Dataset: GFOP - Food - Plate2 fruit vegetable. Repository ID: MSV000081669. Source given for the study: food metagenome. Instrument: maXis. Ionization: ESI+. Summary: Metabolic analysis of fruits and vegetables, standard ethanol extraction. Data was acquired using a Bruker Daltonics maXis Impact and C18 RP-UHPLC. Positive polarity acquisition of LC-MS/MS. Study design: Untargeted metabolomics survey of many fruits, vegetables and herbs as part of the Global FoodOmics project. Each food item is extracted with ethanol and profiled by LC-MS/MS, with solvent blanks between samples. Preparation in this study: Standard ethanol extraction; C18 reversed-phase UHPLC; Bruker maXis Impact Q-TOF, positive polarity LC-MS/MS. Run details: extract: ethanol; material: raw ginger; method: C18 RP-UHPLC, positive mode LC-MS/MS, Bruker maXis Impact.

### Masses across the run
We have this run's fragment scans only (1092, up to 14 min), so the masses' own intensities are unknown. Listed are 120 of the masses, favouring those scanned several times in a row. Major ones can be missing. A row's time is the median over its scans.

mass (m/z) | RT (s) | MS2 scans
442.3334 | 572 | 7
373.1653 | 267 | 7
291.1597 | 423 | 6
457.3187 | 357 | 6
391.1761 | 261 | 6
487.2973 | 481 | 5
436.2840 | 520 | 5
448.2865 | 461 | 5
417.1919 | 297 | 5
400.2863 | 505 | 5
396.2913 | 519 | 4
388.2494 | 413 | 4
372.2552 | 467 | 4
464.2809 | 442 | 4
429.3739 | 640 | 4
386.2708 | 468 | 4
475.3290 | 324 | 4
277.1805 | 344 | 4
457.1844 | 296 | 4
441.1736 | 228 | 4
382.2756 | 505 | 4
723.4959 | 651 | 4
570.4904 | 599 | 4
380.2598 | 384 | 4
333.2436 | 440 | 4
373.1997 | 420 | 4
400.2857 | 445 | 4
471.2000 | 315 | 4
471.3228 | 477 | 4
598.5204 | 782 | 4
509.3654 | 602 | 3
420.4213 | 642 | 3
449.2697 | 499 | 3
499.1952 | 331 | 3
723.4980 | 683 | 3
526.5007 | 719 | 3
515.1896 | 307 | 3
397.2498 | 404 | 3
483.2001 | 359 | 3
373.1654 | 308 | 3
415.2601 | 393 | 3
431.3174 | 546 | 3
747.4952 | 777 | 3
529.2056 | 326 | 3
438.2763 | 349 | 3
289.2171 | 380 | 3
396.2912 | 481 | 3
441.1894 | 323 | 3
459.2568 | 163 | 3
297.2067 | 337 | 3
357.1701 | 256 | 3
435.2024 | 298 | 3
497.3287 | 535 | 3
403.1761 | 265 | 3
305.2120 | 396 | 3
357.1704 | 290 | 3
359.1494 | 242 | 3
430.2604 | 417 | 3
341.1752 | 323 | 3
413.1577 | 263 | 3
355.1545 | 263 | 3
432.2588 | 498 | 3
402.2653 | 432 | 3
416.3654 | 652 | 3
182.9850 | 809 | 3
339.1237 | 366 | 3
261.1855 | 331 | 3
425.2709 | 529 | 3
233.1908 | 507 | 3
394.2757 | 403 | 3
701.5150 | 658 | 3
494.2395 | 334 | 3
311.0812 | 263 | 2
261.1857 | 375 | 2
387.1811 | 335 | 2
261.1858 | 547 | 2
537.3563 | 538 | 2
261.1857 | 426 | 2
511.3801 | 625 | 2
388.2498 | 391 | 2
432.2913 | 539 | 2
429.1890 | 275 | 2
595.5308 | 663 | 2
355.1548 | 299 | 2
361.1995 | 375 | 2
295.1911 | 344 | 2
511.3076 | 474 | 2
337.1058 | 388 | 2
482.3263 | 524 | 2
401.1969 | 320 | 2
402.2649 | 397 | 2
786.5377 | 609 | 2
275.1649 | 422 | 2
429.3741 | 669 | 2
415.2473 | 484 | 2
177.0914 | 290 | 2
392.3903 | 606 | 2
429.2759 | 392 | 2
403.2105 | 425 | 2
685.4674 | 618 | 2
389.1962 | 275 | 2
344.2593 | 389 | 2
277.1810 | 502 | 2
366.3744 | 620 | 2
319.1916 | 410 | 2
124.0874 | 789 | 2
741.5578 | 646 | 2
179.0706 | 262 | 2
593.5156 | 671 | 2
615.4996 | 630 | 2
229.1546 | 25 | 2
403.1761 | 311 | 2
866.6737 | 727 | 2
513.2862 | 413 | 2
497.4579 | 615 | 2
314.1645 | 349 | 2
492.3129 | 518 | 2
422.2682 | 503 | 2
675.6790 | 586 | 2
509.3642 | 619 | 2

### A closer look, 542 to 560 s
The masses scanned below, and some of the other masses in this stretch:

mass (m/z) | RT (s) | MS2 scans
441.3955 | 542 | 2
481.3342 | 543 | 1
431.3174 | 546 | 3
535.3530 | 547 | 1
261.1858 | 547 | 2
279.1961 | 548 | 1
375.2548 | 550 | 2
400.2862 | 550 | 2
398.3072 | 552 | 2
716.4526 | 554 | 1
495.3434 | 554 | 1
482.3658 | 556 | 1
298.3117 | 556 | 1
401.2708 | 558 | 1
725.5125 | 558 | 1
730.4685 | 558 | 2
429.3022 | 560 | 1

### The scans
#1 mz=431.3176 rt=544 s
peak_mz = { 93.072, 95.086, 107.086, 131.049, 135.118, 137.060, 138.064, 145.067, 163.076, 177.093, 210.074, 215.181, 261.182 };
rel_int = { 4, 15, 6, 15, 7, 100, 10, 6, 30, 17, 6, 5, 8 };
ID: Best ion formula, uncertain: C27H43O4+. This spectrum alone may not be enough to confirm it.
Peak assignments: 95.086: C7H11+ | 107.086: C8H11+ | 131.049: C9H7O+ | 135.118: C10H15+ | 163.076: C10H11O2+
Chance of each structure: CC(CCCC(C)(O)C(=O)O)C1CCC2C3C(O)CC4CC(O)CCC4(C)C3CC(O)C12C as [M+H-2H2O]+ 0.08 | CC(=CCCC(C)C1CCC2C3C(O)CC4CC(O)CCC4(C)C3CC(O)C12C)C(=O)O as [M+H-H2O]+ 0.03 | other 0.89

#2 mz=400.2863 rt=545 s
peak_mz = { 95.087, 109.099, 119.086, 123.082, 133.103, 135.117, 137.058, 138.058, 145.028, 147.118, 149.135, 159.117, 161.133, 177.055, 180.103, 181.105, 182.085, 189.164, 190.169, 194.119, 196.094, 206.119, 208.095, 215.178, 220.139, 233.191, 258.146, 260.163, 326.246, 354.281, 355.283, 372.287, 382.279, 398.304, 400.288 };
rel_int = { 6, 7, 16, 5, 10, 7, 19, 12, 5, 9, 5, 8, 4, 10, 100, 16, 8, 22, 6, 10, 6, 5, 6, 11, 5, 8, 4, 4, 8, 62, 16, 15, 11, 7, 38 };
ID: Best ion formula, uncertain: C25H38NO3+.
Peak assignments: 119.086: C9H11+ | 135.117: C10H15+ | 145.028: C9H5O2+ | 147.118: C11H15+ | 159.117: C12H15+ | 161.133: C12H17+ | 177.055: C10H9O3+ | 180.103: C10H14NO2+ | 189.164: C14H21+ | 194.119: C11H16NO2+ | 233.191: C16H25O+ | 354.281: C24H36NO+ (CH2O2 lost) | 400.288: C25H38NO3+ (precursor)

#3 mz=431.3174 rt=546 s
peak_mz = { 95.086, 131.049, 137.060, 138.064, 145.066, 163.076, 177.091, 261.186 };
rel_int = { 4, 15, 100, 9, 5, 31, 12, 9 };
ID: C27H43O4+; most likely C27H42O4 as [M+H]+. No structure assigned.
Peak assignments: 95.086: C7H11+ | 131.049: C9H7O+ | 145.066: C10H9O+ | 163.076: C10H11O2+ | 177.091: C11H13O2+ | 261.186: C17H25O2+
Chance of each structure for C27H42O4 [M+H]+: CCCCCC1CC(CCc2ccc(O)c(OC)c2)OC(C=C(C)CCC=C(C)C)O1 0.49 | other 0.51

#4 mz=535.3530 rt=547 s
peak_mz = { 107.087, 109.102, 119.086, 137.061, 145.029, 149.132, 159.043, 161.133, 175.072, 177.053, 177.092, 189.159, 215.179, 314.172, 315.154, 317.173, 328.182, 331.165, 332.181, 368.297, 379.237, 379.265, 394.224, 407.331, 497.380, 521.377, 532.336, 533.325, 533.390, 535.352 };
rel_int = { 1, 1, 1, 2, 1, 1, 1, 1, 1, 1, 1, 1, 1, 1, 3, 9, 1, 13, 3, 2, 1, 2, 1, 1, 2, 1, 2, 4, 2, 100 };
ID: Low-mass fragments fit 161.133 C12H17+, 119.086 C9H11+.

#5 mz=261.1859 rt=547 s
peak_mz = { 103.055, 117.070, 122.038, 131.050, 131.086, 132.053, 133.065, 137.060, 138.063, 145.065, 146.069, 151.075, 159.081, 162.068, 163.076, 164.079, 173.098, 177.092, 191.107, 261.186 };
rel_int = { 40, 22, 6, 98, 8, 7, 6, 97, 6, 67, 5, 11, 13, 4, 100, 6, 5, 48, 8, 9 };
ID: Tentatively Paradol, CCCCCCCC(=O)CCc1ccc(O)c(OC)c1 or a related isomer (C17H26O3, [M+H-H2O]+). Likely class: Phenols.
Peak assignments: 103.055: C8H7+ | 117.070: C9H9+ | 131.050: C9H7O+ | 131.086: C10H11+ | 133.065: C9H9O+ | 145.065: C10H9O+ | 151.075: C9H11O2+ | 159.081: C11H11O+ | 163.076: C10H11O2+ (C7H14 lost) | 177.092: C11H13O2+ (C6H12 lost) | 191.107: C12H15O2+ (C5H10 lost) | 261.186: C17H25O2+ (precursor)
Chance of each structure for C17H26O3 [M+H-H2O]+: Paradol, CCCCCCCC(=O)CCc1ccc(O)c(OC)c1 0.39 | other 0.61

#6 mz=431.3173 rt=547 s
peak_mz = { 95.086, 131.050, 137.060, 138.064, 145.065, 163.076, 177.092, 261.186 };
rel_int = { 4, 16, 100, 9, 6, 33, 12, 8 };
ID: C27H43O4+; most likely C27H42O4 as [M+H]+. No structure assigned.
Peak assignments: 95.086: C7H11+ | 131.050: C9H7O+ | 145.065: C10H9O+ | 163.076: C10H11O2+ | 177.092: C11H13O2+ | 261.186: C17H25O2+
Chance of each structure for C27H42O4 [M+H]+: CCCCCC1CC(CCc2ccc(O)c(OC)c2)OC(C=C(C)CCC=C(C)C)O1 0.49 | other 0.51

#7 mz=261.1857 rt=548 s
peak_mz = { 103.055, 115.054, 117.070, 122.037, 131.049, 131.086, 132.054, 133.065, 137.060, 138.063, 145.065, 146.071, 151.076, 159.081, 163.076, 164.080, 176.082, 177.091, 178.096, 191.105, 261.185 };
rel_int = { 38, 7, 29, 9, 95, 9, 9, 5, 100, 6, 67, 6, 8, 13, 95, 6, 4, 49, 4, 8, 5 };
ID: Tentatively Paradol, CCCCCCCC(=O)CCc1ccc(O)c(OC)c1 or a related isomer (C17H26O3, [M+H-H2O]+). Likely class: Phenols.
Peak assignments: 103.055: C8H7+ | 115.054: C9H7+ | 117.070: C9H9+ | 131.049: C9H7O+ | 131.086: C10H11+ | 133.065: C9H9O+ | 145.065: C10H9O+ | 151.076: C9H11O2+ | 159.081: C11H11O+ | 163.076: C10H11O2+ (C7H14 lost) | 177.091: C11H13O2+ (C6H12 lost) | 261.185: C17H25O2+ (precursor)
Chance of each structure for C17H26O3 [M+H-H2O]+: Paradol, CCCCCCCC(=O)CCc1ccc(O)c(OC)c1 0.39 | other 0.61

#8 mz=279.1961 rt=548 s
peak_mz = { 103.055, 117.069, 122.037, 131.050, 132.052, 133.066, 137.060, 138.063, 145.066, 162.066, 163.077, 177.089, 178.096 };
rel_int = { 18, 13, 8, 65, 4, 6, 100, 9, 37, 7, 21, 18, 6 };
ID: Elutes with scan 5, and together they fit one molecule, C17H26O3, as [M+H-H2O]+ there and [M+H]+ here. The ion is then C17H27O3+.
Peak assignments: 103.055: C8H7+ | 117.069: C9H9+ | 131.050: C9H7O+ | 133.066: C9H9O+ | 145.066: C10H9O+ | 163.077: C10H11O2+
Chance of each structure: Paradol, CCCCCCCC(=O)CCc1ccc(O)c(OC)c1 as [M+H]+ 0.18 | 1-(4-hydroxy-3-methoxyphenyl)decan-5-one, CCCCCC(=O)CCCCc1ccc(O)c(OC)c1 as [M+H]+ 0.11 | [6]-Gingerdiol, CCCCCC(O)CC(O)CCc1ccc(O)c(OC)c1 as [M+H-H2O]+ 0.08 | other 0.63

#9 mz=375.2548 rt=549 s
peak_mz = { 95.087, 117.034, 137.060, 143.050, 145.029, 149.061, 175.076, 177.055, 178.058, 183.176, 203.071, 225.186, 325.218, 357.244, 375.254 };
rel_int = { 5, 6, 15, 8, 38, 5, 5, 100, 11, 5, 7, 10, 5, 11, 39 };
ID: Ion formula C23H35O4+; adduct and structure open.
Peak assignments: 95.087: C7H11+ | 117.034: C8H5O+ | 143.050: C10H7O+ | 145.029: C9H5O2+ | 149.061: C9H9O2+ | 175.076: C11H11O2+ | 177.055: C10H9O3+ | 183.176: C12H23O+ | 203.071: C12H11O3+ | 225.186: C14H25O2+ | 325.218: C22H29O2+ | 357.244: C23H33O3+ (H2O lost) | 375.254: C23H35O4+ (precursor)

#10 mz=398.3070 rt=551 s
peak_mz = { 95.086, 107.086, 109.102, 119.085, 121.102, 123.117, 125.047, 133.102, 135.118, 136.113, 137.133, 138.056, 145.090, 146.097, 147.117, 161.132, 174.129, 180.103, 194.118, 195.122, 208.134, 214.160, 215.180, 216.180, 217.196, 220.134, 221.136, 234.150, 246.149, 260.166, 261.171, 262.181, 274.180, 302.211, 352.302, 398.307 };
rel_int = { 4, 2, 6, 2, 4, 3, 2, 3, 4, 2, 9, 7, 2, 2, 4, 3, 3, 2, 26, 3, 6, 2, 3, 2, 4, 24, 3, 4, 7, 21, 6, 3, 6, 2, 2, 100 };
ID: Best ion formula, uncertain: C26H40NO2+.
Peak assignments: 95.086: C7H11+ | 107.086: C8H11+ | 109.102: C8H13+ | 119.085: C9H11+ | 121.102: C9H13+ | 123.117: C9H15+ | 133.102: C10H13+ | 135.118: C10H15+ | 136.113: C9H14N+ | 137.133: C10H17+ | 138.056: C7H8NO2+ | 146.097: C10H12N+ | 147.117: C11H15+ | 161.132: C12H17+ | 174.129: C12H16N+ | 180.103: C10H14NO2+ | 194.118: C11H16NO2+ | 208.134: C12H18NO2+ | 214.160: C15H20N+ | 215.180: C16H23+ | 217.196: C16H25+ | 220.134: C13H18NO2+ | 234.150: C14H20NO2+ | 246.149: C15H20NO2+ | 260.166: C16H22NO2+ | 262.181: C16H24NO2+ | 274.180: C17H24NO2+ | 302.211: C19H28NO2+ (C7H12 lost) | 352.302: C25H38N+ (CH2O2 lost) | 398.307: C26H40NO2+ (precursor)

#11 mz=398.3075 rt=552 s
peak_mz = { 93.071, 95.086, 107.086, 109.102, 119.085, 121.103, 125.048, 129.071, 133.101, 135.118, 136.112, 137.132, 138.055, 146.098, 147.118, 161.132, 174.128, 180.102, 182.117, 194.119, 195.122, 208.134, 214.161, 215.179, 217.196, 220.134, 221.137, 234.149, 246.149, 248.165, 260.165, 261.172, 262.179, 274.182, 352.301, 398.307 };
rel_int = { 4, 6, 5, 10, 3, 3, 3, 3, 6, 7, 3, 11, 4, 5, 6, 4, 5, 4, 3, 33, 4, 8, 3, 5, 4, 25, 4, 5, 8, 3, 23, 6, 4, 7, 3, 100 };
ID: C26H40NO2+; most likely C26H39NO2 as [M+H]+. No structure assigned.
Peak assignments: 93.071: C7H9+ | 95.086: C7H11+ | 107.086: C8H11+ | 109.102: C8H13+ | 119.085: C9H11+ | 129.071: C10H9+ | 133.101: C10H13+ | 135.118: C10H15+ | 136.112: C9H14N+ | 137.132: C10H17+ | 138.055: C7H8NO2+ | 146.098: C10H12N+ | 147.118: C11H15+ | 161.132: C12H17+ | 174.128: C12H16N+ | 180.102: C10H14NO2+ | 194.119: C11H16NO2+ | 208.134: C12H18NO2+ | 215.179: C16H23+ | 217.196: C16H25+ | 220.134: C13H18NO2+ | 234.149: C14H20NO2+ | 246.149: C15H20NO2+ | 248.165: C15H22NO2+ | 260.165: C16H22NO2+ | 352.301: C25H38N+ (CH2O2 lost) | 398.307: C26H40NO2+ (precursor)

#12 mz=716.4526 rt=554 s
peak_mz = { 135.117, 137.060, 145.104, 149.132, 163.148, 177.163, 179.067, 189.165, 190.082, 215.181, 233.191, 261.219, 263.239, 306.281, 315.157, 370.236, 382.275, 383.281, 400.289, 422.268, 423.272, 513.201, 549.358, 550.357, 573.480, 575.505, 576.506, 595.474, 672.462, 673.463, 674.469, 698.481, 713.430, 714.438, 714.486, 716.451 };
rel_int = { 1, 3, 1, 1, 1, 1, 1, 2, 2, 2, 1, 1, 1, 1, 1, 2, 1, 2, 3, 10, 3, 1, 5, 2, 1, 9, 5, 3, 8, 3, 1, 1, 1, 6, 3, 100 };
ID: Neutral losses: CO2 to 672.462. Low-mass fragments fit 163.148 C12H19+, 149.132 C11H17+, 135.117 C10H15+.

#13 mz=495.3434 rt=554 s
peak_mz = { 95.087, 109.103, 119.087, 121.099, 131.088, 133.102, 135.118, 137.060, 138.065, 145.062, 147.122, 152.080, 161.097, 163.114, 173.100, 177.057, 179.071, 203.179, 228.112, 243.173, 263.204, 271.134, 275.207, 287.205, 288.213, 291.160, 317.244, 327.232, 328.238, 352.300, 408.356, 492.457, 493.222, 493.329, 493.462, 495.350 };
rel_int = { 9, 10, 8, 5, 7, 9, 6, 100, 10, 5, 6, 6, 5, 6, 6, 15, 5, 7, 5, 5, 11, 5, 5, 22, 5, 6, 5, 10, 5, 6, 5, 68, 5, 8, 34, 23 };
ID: Low-mass fragments fit 133.102 C10H13+.

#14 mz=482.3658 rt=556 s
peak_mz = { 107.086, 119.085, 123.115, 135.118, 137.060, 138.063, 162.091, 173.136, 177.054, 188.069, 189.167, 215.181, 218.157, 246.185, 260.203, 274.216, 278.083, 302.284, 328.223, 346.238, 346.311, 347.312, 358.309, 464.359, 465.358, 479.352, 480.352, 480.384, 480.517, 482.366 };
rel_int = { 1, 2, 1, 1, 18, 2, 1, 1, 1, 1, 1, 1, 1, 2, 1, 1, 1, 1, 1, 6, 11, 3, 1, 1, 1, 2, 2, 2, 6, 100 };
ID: Low-mass fragments fit 119.085 C9H11+, 107.086 C8H11+.

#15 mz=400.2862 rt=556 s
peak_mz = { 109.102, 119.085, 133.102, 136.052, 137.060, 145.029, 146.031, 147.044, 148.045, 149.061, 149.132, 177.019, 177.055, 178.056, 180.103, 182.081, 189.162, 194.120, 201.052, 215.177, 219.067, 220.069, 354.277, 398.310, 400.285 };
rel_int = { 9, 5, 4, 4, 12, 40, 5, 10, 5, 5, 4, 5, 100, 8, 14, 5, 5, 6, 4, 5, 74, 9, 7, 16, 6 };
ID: Best ion formula, uncertain: C25H38NO3+.
Peak assignments: 109.102: C8H13+ | 119.085: C9H11+ | 133.102: C10H13+ | 145.029: C9H5O2+ | 147.044: C9H7O2+ | 149.061: C9H9O2+ | 149.132: C11H17+ | 177.055: C10H9O3+ | 180.103: C10H14NO2+ | 182.081: C9H12NO3+ | 400.285: C25H38NO3+ (precursor)

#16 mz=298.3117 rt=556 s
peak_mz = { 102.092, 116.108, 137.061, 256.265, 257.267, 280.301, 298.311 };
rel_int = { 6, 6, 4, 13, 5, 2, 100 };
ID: Tentatively N-ethylheptadecanamide, CCCCCCCCCCCCCCCCC(=O)NCC or a related isomer (C19H39NO, [M+H]+). Likely class: Fatty Acyls.
Peak assignments: 102.092: C5H12NO+ | 116.108: C6H14NO+ | 256.265: C16H34NO+ (C3H6 lost) | 280.301: C19H38N+ (H2O lost) | 298.311: C19H40NO+ (precursor)

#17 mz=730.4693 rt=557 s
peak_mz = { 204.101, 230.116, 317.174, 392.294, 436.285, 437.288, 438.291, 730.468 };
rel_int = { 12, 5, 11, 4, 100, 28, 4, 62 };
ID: Best ion formula, uncertain: C38H69NO10P+.
Peak assignments: 230.116: C7H21NO5P+ | 317.174: C12H30O7P+ | 392.294: C20H43NO4P+ | 436.285: C21H43NO6P+ | 730.468: C38H69NO10P+ (precursor)

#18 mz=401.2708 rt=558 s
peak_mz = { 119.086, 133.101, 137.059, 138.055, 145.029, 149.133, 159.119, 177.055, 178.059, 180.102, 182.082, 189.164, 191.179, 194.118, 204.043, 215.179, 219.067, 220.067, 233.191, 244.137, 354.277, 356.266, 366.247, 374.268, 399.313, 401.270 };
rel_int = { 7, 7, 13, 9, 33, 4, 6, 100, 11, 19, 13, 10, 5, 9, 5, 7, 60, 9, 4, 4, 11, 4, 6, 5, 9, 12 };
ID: Best ion formula, uncertain: C25H37O4+.
Peak assignments: 119.086: C9H11+ | 145.029: C9H5O2+ | 149.133: C11H17+ | 177.055: C10H9O3+ | 189.164: C14H21+ | 191.179: C14H23+ | 215.179: C16H23+ | 233.191: C16H25O+ | 401.270: C25H37O4+ (precursor)

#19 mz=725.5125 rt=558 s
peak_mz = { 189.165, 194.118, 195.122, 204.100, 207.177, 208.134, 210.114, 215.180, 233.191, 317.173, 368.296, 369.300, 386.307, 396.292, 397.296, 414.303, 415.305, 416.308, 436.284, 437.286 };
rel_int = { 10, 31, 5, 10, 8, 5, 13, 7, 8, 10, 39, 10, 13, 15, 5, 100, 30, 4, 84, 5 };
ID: Ion formula C41H74O8P+; adduct and structure open. A better scan would help confirm this.

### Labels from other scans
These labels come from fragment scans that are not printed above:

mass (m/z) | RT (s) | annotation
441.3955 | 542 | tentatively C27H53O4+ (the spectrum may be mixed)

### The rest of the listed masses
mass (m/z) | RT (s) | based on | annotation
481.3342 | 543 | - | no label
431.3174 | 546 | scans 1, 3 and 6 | probably C27H42O4 [M+H]+
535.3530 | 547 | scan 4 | no label
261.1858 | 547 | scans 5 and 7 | tentatively Paradol or an isomer, C17H26O3 [M+H-H2O]+
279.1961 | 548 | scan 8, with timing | probably [M+H]+ of the molecule that gives 261.1858 (tentatively Paradol or an isomer)
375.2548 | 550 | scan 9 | C23H35O4+
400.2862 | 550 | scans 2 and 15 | tentatively C25H38NO3+
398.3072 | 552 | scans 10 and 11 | probably C26H39NO2 [M+H]+
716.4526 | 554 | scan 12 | no label
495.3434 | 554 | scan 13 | no label
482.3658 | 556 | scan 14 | no label
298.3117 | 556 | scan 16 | tentatively N-ethylheptadecanamide or an isomer, C19H39NO [M+H]+, usually a lab contaminant
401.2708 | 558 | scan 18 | tentatively C25H37O4+
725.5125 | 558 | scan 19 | probably C41H74O8P+
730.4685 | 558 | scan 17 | tentatively C38H69NO10P+
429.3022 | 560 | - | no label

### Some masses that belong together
- At 547 s, 2 masses probably come from one molecule, tentatively Paradol or an isomer (C17H26O3): 261.1858 [M+H-H2O]+ and 279.1961 [M+H]+.